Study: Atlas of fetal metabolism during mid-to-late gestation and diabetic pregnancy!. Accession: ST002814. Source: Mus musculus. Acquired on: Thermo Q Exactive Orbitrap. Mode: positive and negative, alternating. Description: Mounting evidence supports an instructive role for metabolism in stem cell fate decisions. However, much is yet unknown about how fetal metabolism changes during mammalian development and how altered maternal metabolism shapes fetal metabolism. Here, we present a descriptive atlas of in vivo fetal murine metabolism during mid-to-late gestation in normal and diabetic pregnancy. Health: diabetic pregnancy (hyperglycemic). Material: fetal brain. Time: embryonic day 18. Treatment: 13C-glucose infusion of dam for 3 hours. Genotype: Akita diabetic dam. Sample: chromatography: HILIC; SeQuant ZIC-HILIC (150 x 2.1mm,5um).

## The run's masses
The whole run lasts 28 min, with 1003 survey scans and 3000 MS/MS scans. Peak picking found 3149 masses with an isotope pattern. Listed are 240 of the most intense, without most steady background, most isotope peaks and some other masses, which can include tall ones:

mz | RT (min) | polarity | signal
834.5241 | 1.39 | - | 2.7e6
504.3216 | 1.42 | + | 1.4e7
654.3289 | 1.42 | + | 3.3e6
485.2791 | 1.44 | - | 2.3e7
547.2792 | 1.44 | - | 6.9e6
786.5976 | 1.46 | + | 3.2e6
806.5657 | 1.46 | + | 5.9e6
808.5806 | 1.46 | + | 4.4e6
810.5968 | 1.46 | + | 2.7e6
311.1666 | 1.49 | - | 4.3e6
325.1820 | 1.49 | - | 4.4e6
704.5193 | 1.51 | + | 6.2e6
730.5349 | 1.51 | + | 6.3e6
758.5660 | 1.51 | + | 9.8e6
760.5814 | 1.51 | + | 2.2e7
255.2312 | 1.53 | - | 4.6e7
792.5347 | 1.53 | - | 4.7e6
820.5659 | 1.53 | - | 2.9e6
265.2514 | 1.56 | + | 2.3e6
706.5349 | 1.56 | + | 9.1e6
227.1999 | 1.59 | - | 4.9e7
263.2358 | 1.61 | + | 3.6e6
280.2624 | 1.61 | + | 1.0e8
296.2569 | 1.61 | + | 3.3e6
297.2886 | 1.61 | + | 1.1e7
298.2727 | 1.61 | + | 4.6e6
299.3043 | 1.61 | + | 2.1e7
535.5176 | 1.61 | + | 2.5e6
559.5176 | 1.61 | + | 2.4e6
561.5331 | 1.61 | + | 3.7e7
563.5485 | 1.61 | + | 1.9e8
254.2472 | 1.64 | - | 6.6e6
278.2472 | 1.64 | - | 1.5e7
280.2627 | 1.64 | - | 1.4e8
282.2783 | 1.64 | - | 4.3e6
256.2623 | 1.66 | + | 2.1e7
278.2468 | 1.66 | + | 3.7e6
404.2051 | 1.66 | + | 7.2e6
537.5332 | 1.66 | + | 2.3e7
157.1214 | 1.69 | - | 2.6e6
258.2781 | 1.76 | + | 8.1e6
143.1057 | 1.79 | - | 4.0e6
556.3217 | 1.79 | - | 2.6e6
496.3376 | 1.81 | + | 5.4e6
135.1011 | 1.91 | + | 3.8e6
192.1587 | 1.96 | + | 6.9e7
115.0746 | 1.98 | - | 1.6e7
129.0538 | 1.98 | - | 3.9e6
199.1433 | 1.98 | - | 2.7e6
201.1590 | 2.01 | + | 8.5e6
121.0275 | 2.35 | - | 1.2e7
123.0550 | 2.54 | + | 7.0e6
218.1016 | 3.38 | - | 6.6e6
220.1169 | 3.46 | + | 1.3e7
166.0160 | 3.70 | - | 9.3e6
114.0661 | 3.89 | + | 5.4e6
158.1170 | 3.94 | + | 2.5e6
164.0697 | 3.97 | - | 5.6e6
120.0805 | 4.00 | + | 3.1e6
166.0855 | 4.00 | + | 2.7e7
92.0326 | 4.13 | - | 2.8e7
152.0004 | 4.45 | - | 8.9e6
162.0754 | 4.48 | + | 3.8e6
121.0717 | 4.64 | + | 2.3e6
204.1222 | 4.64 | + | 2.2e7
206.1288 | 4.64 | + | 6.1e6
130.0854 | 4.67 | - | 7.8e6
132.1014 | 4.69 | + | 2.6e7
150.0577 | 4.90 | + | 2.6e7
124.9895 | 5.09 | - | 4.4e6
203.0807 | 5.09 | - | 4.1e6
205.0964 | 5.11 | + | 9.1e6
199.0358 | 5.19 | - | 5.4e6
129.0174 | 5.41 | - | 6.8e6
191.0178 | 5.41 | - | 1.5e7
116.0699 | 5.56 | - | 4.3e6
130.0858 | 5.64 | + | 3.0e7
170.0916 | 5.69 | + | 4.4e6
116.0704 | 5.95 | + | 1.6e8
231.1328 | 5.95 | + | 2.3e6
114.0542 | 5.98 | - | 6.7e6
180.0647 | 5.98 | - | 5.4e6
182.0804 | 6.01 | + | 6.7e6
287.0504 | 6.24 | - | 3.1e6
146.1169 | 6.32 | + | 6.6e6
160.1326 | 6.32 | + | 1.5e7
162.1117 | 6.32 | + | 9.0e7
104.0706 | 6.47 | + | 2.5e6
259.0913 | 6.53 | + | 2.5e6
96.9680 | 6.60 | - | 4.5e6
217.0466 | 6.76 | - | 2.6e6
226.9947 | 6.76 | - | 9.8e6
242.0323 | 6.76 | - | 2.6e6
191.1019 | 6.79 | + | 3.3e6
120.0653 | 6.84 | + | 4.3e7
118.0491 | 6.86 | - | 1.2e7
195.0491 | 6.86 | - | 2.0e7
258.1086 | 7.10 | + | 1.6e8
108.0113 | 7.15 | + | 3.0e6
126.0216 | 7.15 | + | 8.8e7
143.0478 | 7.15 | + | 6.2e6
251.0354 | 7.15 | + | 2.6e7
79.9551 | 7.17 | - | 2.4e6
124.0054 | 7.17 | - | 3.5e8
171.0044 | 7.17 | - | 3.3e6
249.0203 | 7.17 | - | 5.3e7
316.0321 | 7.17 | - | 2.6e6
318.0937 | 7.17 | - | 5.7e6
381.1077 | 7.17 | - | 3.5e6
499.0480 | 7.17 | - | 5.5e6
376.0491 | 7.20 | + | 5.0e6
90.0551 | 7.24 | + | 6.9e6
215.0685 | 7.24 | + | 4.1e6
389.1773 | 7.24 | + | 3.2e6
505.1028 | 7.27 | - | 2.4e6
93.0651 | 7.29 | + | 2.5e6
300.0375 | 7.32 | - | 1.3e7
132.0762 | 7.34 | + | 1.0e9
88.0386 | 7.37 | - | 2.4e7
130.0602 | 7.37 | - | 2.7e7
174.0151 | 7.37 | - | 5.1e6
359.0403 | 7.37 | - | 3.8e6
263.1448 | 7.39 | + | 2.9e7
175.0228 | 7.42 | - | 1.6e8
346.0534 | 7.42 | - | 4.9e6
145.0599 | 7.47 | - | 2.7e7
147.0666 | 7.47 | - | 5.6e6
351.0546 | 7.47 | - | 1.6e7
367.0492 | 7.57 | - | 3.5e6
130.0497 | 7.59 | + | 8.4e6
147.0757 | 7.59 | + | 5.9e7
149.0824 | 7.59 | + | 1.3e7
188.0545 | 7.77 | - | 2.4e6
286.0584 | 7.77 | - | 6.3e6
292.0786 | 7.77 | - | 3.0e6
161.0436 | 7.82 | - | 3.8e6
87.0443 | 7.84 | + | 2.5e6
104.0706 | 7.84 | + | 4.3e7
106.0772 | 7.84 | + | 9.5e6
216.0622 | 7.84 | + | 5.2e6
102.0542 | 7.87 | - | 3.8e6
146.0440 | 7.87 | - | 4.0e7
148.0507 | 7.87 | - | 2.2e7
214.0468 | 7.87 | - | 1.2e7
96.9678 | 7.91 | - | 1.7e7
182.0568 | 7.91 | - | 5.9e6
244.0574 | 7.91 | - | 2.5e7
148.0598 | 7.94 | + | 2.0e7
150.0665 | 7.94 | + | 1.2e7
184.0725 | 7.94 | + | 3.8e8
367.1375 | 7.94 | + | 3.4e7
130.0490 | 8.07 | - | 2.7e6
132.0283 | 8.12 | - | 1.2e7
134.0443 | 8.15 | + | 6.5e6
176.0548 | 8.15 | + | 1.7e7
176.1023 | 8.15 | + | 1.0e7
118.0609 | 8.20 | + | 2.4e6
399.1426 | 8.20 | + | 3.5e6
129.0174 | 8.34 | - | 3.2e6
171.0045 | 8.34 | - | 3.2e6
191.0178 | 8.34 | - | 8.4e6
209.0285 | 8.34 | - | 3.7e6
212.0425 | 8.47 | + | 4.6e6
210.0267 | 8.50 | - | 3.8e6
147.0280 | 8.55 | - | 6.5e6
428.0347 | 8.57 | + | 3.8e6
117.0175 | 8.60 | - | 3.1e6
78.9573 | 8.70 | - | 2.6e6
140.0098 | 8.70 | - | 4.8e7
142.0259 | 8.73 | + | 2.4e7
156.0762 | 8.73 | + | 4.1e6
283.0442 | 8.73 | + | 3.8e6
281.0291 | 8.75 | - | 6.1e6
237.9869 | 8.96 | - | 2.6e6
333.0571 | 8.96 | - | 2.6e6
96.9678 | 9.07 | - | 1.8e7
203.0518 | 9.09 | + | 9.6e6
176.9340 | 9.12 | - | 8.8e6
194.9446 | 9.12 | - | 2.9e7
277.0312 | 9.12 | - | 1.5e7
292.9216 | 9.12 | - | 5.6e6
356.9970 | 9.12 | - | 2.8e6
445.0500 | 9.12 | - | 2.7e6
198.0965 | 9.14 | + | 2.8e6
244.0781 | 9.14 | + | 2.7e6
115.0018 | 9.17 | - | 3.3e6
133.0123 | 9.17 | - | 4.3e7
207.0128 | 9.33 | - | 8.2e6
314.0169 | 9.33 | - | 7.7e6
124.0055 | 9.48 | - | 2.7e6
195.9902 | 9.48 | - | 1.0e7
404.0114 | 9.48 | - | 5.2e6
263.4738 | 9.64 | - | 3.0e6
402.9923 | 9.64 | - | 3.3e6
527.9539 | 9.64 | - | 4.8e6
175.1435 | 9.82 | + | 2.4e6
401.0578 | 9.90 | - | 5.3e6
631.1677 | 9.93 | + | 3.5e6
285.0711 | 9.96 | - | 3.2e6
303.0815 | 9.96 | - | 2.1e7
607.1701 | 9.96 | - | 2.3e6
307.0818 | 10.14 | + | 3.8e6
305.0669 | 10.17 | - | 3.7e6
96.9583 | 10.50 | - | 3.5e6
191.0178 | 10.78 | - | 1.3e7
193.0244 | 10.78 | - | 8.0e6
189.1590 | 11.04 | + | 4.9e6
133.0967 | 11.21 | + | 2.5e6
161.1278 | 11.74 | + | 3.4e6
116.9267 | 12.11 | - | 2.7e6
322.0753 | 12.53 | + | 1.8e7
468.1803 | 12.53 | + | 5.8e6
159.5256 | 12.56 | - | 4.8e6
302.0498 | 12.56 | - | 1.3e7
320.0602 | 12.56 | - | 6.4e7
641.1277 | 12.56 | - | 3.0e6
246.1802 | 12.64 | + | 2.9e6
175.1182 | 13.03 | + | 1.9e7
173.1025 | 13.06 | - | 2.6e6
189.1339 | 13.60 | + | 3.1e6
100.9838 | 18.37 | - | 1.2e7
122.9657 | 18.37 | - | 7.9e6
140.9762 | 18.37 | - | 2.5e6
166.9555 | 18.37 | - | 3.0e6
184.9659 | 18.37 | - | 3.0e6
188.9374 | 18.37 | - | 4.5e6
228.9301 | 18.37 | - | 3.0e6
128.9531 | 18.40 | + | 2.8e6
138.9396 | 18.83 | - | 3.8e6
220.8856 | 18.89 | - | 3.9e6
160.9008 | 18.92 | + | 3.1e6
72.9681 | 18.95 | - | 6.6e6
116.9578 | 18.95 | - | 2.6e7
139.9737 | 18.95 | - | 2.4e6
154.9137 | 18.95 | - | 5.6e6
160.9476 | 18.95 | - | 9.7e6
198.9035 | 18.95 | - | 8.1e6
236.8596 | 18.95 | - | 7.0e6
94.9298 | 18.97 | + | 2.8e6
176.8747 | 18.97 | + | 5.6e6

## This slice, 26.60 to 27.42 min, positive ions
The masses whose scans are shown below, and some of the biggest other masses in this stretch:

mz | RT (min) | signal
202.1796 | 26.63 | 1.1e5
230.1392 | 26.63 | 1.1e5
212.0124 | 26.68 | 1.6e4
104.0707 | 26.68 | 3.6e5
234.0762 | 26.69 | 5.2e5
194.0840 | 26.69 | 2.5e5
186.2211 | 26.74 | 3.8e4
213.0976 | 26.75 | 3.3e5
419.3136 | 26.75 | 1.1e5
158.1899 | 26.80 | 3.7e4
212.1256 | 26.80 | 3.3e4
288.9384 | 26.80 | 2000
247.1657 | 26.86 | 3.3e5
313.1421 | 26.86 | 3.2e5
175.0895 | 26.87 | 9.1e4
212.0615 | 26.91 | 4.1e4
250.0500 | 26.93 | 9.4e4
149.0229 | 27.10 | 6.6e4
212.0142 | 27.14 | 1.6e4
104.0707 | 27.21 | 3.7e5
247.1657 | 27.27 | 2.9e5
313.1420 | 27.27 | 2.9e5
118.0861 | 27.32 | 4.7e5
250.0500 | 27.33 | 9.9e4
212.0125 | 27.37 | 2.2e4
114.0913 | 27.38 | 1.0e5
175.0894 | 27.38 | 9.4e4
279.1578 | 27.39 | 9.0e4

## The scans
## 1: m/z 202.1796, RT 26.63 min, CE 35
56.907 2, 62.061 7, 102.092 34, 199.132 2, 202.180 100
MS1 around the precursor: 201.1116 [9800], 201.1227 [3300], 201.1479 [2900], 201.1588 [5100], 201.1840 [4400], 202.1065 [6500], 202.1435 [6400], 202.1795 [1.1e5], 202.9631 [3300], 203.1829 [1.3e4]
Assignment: [M+H]+ of C11H23NO2; best candidate, uncertain: 4-Hydroxy-1-(2-hydroxyethyl)-2,2,6,6-tetramethylpiperidine, CC1(C)CC(O)CC(C)(C)N1CCO.
Fragment ions: 202.180 C11H24NO2+ (precursor); 102.092 C5H12NO+; 62.061 C2H8NO+
Candidates for C11H23NO2 [M+H]+, with the chance of each: 4-Hydroxy-1-(2-hydroxyethyl)-2,2,6,6-tetramethylpiperidine, CC1(C)CC(O)CC(C)(C)N1CCO: 0.67; something else: 0.33

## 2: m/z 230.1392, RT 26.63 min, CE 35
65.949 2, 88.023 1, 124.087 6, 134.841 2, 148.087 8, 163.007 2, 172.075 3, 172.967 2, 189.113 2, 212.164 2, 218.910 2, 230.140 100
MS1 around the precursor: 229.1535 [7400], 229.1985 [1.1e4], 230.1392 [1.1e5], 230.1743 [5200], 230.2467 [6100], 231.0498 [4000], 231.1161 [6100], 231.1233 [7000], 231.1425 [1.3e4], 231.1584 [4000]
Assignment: Ion formula C12H16N5+; adduct and structure open. A better scan would help confirm this.
Fragment ions: 230.140 C12H16N5+ (precursor); 189.113 C10H13N4+ loss of C2H3N; 148.087 C8H10N3+ loss of C4H6N2; 124.087 C6H10N3+

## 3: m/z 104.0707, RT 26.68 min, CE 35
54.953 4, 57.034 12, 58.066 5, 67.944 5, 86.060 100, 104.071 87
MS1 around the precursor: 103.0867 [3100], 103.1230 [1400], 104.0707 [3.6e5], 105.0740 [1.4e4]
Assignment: [M+H]+ of C4H9NO2; best candidate, uncertain: 3-aminoisobutanoic acid, CC(CN)C(=O)O.
Fragment ions: 104.071 C4H10NO2+ (precursor); 86.060 C4H8NO+ loss of H2O; 58.066 C3H8N+ loss of CH2O2; 57.034 C3H5O+ loss of CH5NO
Candidates for C4H9NO2 [M+H]+, with the chance of each: 3-aminoisobutanoic acid, CC(CN)C(=O)O: 0.62; something else: 0.38

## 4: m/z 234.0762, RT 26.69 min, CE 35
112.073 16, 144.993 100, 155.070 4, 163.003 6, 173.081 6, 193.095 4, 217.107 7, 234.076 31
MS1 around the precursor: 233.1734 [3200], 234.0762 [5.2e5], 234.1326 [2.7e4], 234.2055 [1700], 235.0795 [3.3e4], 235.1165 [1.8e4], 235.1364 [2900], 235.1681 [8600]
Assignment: [M+Na]+ of C7H17NO4S; best candidate, uncertain: C[N+](C)(CCO)CCCS(=O)(=O)[O-]. Class: Organic sulfonic acids and derivatives.
Fragment ions: 234.076 C7H17NNaO4S+ (precursor); 163.003 C3H8NaO4S+ loss of C4H9N; 144.993 C3H6NaO3S+ loss of C4H11NO; 112.073 C4H11NNaO+
Candidates for C7H17NO4S [M+Na]+, with the chance of each: C[N+](C)(CCO)CCCS(=O)(=O)[O-]: 0.59; something else: 0.41

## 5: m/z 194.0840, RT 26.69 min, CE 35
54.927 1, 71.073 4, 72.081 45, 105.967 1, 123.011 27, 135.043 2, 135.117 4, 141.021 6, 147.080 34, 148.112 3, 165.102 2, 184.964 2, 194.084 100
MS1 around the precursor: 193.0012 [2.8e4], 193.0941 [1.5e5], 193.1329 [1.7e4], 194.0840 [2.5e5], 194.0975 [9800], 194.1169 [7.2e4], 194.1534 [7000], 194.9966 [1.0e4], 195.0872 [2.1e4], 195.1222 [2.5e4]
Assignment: C7H16NO3S+; most likely C7H17NO4S as [M+H-H2O]+. No structure assigned. A better scan would help confirm this.
Fragment ions: 194.084 C7H16NO3S+ (precursor); 123.011 C3H7O3S+ loss of C4H9N; 72.081 C4H10N+
Candidates for C7H17NO4S [M+H-H2O]+, with the chance of each: 3-[2-hydroxypropyl(methyl)amino]propane-1-sulfonic acid, CC(O)CN(C)CCCS(=O)(=O)O: 0.32; something else: 0.68

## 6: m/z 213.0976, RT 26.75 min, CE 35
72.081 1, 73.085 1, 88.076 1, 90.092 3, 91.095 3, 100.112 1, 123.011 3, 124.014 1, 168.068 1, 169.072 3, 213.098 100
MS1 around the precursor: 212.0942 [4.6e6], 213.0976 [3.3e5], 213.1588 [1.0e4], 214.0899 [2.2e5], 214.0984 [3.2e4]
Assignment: Ion formula C7H18NO4S+; adduct and structure open. Class: Organic sulfonic acids and derivatives. What was isolated is the M+1 isotope of that ion.

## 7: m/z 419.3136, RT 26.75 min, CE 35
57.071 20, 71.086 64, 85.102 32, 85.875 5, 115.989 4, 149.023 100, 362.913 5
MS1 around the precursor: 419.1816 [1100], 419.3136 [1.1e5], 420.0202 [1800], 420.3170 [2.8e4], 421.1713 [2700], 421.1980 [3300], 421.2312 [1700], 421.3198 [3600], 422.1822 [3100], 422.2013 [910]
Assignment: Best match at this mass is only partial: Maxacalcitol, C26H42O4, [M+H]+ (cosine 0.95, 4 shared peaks). Formula candidates: C26H43O4+ 0.89. Under C26H43O4+: peaks explained: 149.023 C8H5O3+, 85.102 C6H13+, 71.086 C5H11+, 57.071 C4H9+.

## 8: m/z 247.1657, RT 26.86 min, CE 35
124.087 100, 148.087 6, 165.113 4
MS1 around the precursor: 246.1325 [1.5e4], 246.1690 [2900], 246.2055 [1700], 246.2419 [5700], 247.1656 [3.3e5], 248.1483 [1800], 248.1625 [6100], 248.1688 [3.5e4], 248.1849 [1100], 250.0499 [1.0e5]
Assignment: Best ion formula, uncertain: C12H19N6+.
Fragment ions: 165.113 C8H13N4+ loss of C4H6N2; 148.087 C8H10N3+ loss of C4H9N3; 124.087 C6H10N3+

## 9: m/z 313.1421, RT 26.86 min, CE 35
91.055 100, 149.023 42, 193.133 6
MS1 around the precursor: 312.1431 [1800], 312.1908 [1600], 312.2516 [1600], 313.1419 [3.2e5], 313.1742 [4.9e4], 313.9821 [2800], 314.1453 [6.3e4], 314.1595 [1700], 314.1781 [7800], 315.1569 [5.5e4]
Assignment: [M+H]+ of C19H20O4; probably Benzyl butyl phthalate, CCCCOC(=O)c1ccccc1C(=O)OCc1ccccc1 or a near isomer. Class: Benzene and substituted derivatives.
Fragment ions: 149.023 C8H5O3+; 91.055 C7H7+

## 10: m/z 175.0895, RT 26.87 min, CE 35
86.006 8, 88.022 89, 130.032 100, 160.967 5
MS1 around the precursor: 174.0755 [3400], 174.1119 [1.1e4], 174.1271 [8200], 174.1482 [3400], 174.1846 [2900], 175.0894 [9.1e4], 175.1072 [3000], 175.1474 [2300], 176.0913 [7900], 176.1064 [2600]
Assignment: [M+H]+ of C7H14N2OS; best candidate, uncertain: N,N-dimethylmorpholine-4-carbothioamide, CN(C)C(=S)N1CCOCC1.
Fragment ions: 130.032 C5H8NOS+ loss of C2H7N; 88.022 C3H6NS+ loss of C4H9NO; 86.006 C3H4NS+ loss of C4H11NO
Candidates for C7H14N2OS [M+H]+, with the chance of each: N,N-dimethylmorpholine-4-carbothioamide, CN(C)C(=S)N1CCOCC1: 0.59; something else: 0.41

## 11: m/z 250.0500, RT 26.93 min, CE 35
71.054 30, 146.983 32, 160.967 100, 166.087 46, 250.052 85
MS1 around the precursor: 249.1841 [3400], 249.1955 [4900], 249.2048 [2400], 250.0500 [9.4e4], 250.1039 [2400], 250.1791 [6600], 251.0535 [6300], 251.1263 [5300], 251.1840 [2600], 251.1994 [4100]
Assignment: Ion formula C7H17KNO4S+; adduct and structure open. This ion alone may not settle the call.

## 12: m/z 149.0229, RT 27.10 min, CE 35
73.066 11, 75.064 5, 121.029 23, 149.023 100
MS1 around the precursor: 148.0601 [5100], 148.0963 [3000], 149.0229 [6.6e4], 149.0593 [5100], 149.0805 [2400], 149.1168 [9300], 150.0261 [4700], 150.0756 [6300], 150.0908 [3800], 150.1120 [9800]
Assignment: Best ion formula, uncertain: C8H5O3+.
Fragment ions: 149.023 C8H5O3+ (precursor); 121.029 C7H5O2+ loss of CO

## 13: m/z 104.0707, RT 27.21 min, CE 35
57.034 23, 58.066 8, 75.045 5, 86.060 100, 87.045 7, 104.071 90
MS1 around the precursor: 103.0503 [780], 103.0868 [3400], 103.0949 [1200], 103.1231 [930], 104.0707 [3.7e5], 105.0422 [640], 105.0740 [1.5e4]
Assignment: [M+H]+ of C4H9NO2; best candidate, uncertain: 3-aminoisobutanoic acid, CC(CN)C(=O)O.
Fragment ions: 104.071 C4H10NO2+ (precursor); 87.045 C4H7O2+ loss of NH3; 86.060 C4H8NO+ loss of H2O; 75.045 C3H7O2+ loss of CH3N; 58.066 C3H8N+ loss of CH2O2; 57.034 C3H5O+ loss of CH5NO
Candidates for C4H9NO2 [M+H]+, with the chance of each: 3-aminoisobutanoic acid, CC(CN)C(=O)O: 0.62; something else: 0.38

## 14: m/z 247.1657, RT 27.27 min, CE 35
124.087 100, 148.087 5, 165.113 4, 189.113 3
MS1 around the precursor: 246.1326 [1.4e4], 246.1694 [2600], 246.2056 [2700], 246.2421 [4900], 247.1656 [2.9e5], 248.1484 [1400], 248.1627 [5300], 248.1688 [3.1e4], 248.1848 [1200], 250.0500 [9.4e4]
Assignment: Best ion formula, uncertain: C12H19N6+.
Fragment ions: 148.087 C8H10N3+ loss of C4H9N3; 124.087 C6H10N3+

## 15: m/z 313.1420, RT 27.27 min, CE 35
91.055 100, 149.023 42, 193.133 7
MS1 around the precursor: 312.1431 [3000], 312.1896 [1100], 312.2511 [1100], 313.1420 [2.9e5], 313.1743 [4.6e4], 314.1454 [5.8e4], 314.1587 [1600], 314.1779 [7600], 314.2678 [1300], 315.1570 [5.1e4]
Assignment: [M+H]+ of C19H20O4; probably Benzyl butyl phthalate, CCCCOC(=O)c1ccccc1C(=O)OCc1ccccc1 or a near isomer. Class: Benzene and substituted derivatives.
Fragment ions: 149.023 C8H5O3+; 91.055 C7H7+

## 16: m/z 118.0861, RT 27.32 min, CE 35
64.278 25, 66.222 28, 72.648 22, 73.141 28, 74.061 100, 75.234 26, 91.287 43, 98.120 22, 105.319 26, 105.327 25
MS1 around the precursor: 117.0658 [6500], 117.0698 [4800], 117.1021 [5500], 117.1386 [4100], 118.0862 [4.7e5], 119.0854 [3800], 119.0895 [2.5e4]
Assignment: Ion formula C5H12NO2+; adduct and structure open. Much of the strong signal is not assigned to this ion.

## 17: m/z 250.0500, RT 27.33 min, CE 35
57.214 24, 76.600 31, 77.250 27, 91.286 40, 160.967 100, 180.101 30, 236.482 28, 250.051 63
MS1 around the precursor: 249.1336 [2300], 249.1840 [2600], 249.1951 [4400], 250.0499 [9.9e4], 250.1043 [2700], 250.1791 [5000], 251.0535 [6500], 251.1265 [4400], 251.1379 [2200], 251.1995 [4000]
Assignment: Ion formula C7H17KNO4S+; adduct and structure open. This ion alone may not settle the call. Much of the strong signal is not assigned to this ion.

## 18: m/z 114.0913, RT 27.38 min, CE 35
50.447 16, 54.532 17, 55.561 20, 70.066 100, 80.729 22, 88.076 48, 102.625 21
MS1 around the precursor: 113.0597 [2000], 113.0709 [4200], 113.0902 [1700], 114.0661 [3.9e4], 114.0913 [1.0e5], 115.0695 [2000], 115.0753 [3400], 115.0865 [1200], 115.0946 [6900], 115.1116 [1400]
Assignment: C6H12NO+; most likely C6H11NO as [M+H]+. No structure assigned.
Fragment ions: 88.076 C4H10NO+ loss of C2H2; 70.066 C4H8N+ loss of C2H4O
Candidates for C6H13NO2 [M+H-H2O]+, with the chance of each: 4-(2-Hydroxyethyl)morpholine, OCCN1CCOCC1: 0.16; something else: 0.84

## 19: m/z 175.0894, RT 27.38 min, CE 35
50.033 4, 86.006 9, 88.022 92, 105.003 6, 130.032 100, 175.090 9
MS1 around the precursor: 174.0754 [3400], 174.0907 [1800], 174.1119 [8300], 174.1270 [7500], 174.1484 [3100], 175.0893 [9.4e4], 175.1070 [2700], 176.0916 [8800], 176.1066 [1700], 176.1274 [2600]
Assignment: [M+H]+ of C7H14N2OS; best candidate, uncertain: N,N-dimethylmorpholine-4-carbothioamide, CN(C)C(=S)N1CCOCC1.
Fragment ions: 175.090 C7H15N2OS+ (precursor); 130.032 C5H8NOS+ loss of C2H7N; 88.022 C3H6NS+ loss of C4H9NO; 86.006 C3H4NS+ loss of C4H11NO
Candidates for C7H14N2OS [M+H]+, with the chance of each: N,N-dimethylmorpholine-4-carbothioamide, CN(C)C(=S)N1CCOCC1: 0.59; something else: 0.41

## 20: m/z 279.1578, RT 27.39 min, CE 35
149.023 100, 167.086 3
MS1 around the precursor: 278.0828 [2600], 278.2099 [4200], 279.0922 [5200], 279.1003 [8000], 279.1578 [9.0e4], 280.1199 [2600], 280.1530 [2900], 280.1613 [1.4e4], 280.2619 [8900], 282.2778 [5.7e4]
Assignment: Tentatively Dibutyl phthalate, CCCCOC(=O)c1ccccc1C(=O)OCCCC or a related isomer (C16H22O4, [M+H]+). Class: Benzene and substituted derivatives.
Fragment ions: 149.023 C8H5O3+

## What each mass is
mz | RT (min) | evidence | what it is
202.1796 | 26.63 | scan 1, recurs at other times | tentatively 4-Hydroxy-1-(2-hydroxyethyl)-2,2,6,6-tetramethylpiperidine, C11H23NO2 [M+H]+, usually a lab contaminant (perhaps background, or a peak's tail)
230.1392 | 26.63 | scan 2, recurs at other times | probably C12H16N5+ (perhaps background, or a peak's tail)
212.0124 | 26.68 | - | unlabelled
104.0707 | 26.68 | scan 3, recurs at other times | tentatively 3-aminoisobutanoic acid, C4H9NO2 [M+H]+ (perhaps background, or a peak's tail)
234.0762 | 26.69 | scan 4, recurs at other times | tentatively C[N+](C)(CCO)CCCS(=O)(=O)[O-], C7H17NO4S [M+Na]+, usually a lab contaminant (perhaps background, or a peak's tail)
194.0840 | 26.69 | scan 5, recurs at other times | probably C7H17NO4S [M+H-H2O]+ (perhaps background, or a peak's tail)
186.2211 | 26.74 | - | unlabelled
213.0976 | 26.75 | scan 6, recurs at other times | perhaps an isotope peak of C7H18NO4S+ (perhaps background, or a peak's tail)
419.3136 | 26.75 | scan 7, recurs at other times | unlabelled (perhaps background, or a peak's tail)
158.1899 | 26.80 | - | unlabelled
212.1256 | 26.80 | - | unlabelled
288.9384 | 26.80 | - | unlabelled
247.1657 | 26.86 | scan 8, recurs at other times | tentatively C12H19N6+ (perhaps background, or a peak's tail)
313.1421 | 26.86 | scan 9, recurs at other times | likely Benzyl butyl phthalate or an isomer, C19H20O4 [M+H]+, usually a lab contaminant (perhaps background, or a peak's tail)
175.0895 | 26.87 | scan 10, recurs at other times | tentatively N,N-dimethylmorpholine-4-carbothioamide, C7H14N2OS [M+H]+ (perhaps background, or a peak's tail)
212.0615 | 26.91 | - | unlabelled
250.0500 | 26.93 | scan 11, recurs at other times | probably C7H17KNO4S+ (perhaps background, or a peak's tail)
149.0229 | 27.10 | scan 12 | tentatively C8H5O3+
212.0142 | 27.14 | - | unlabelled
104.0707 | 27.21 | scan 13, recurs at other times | tentatively 3-aminoisobutanoic acid, C4H9NO2 [M+H]+ (perhaps background, or a peak's tail)
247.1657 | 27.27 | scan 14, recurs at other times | tentatively C12H19N6+ (perhaps background, or a peak's tail)
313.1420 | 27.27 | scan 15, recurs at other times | likely Benzyl butyl phthalate or an isomer, C19H20O4 [M+H]+, usually a lab contaminant (perhaps background, or a peak's tail)
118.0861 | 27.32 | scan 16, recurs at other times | probably C5H12NO2+ (the spectrum may be mixed) (perhaps background, or a peak's tail)
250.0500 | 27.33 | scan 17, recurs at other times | probably C7H17KNO4S+ (the spectrum may be mixed) (perhaps background, or a peak's tail)
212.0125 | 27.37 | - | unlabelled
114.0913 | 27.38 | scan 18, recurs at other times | probably C6H11NO [M+H]+ (perhaps background, or a peak's tail)
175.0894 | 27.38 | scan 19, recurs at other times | tentatively N,N-dimethylmorpholine-4-carbothioamide, C7H14N2OS [M+H]+ (perhaps background, or a peak's tail)
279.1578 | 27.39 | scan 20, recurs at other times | tentatively Dibutyl phthalate or an isomer, C16H22O4 [M+H]+, usually a lab contaminant (perhaps background, or a peak's tail)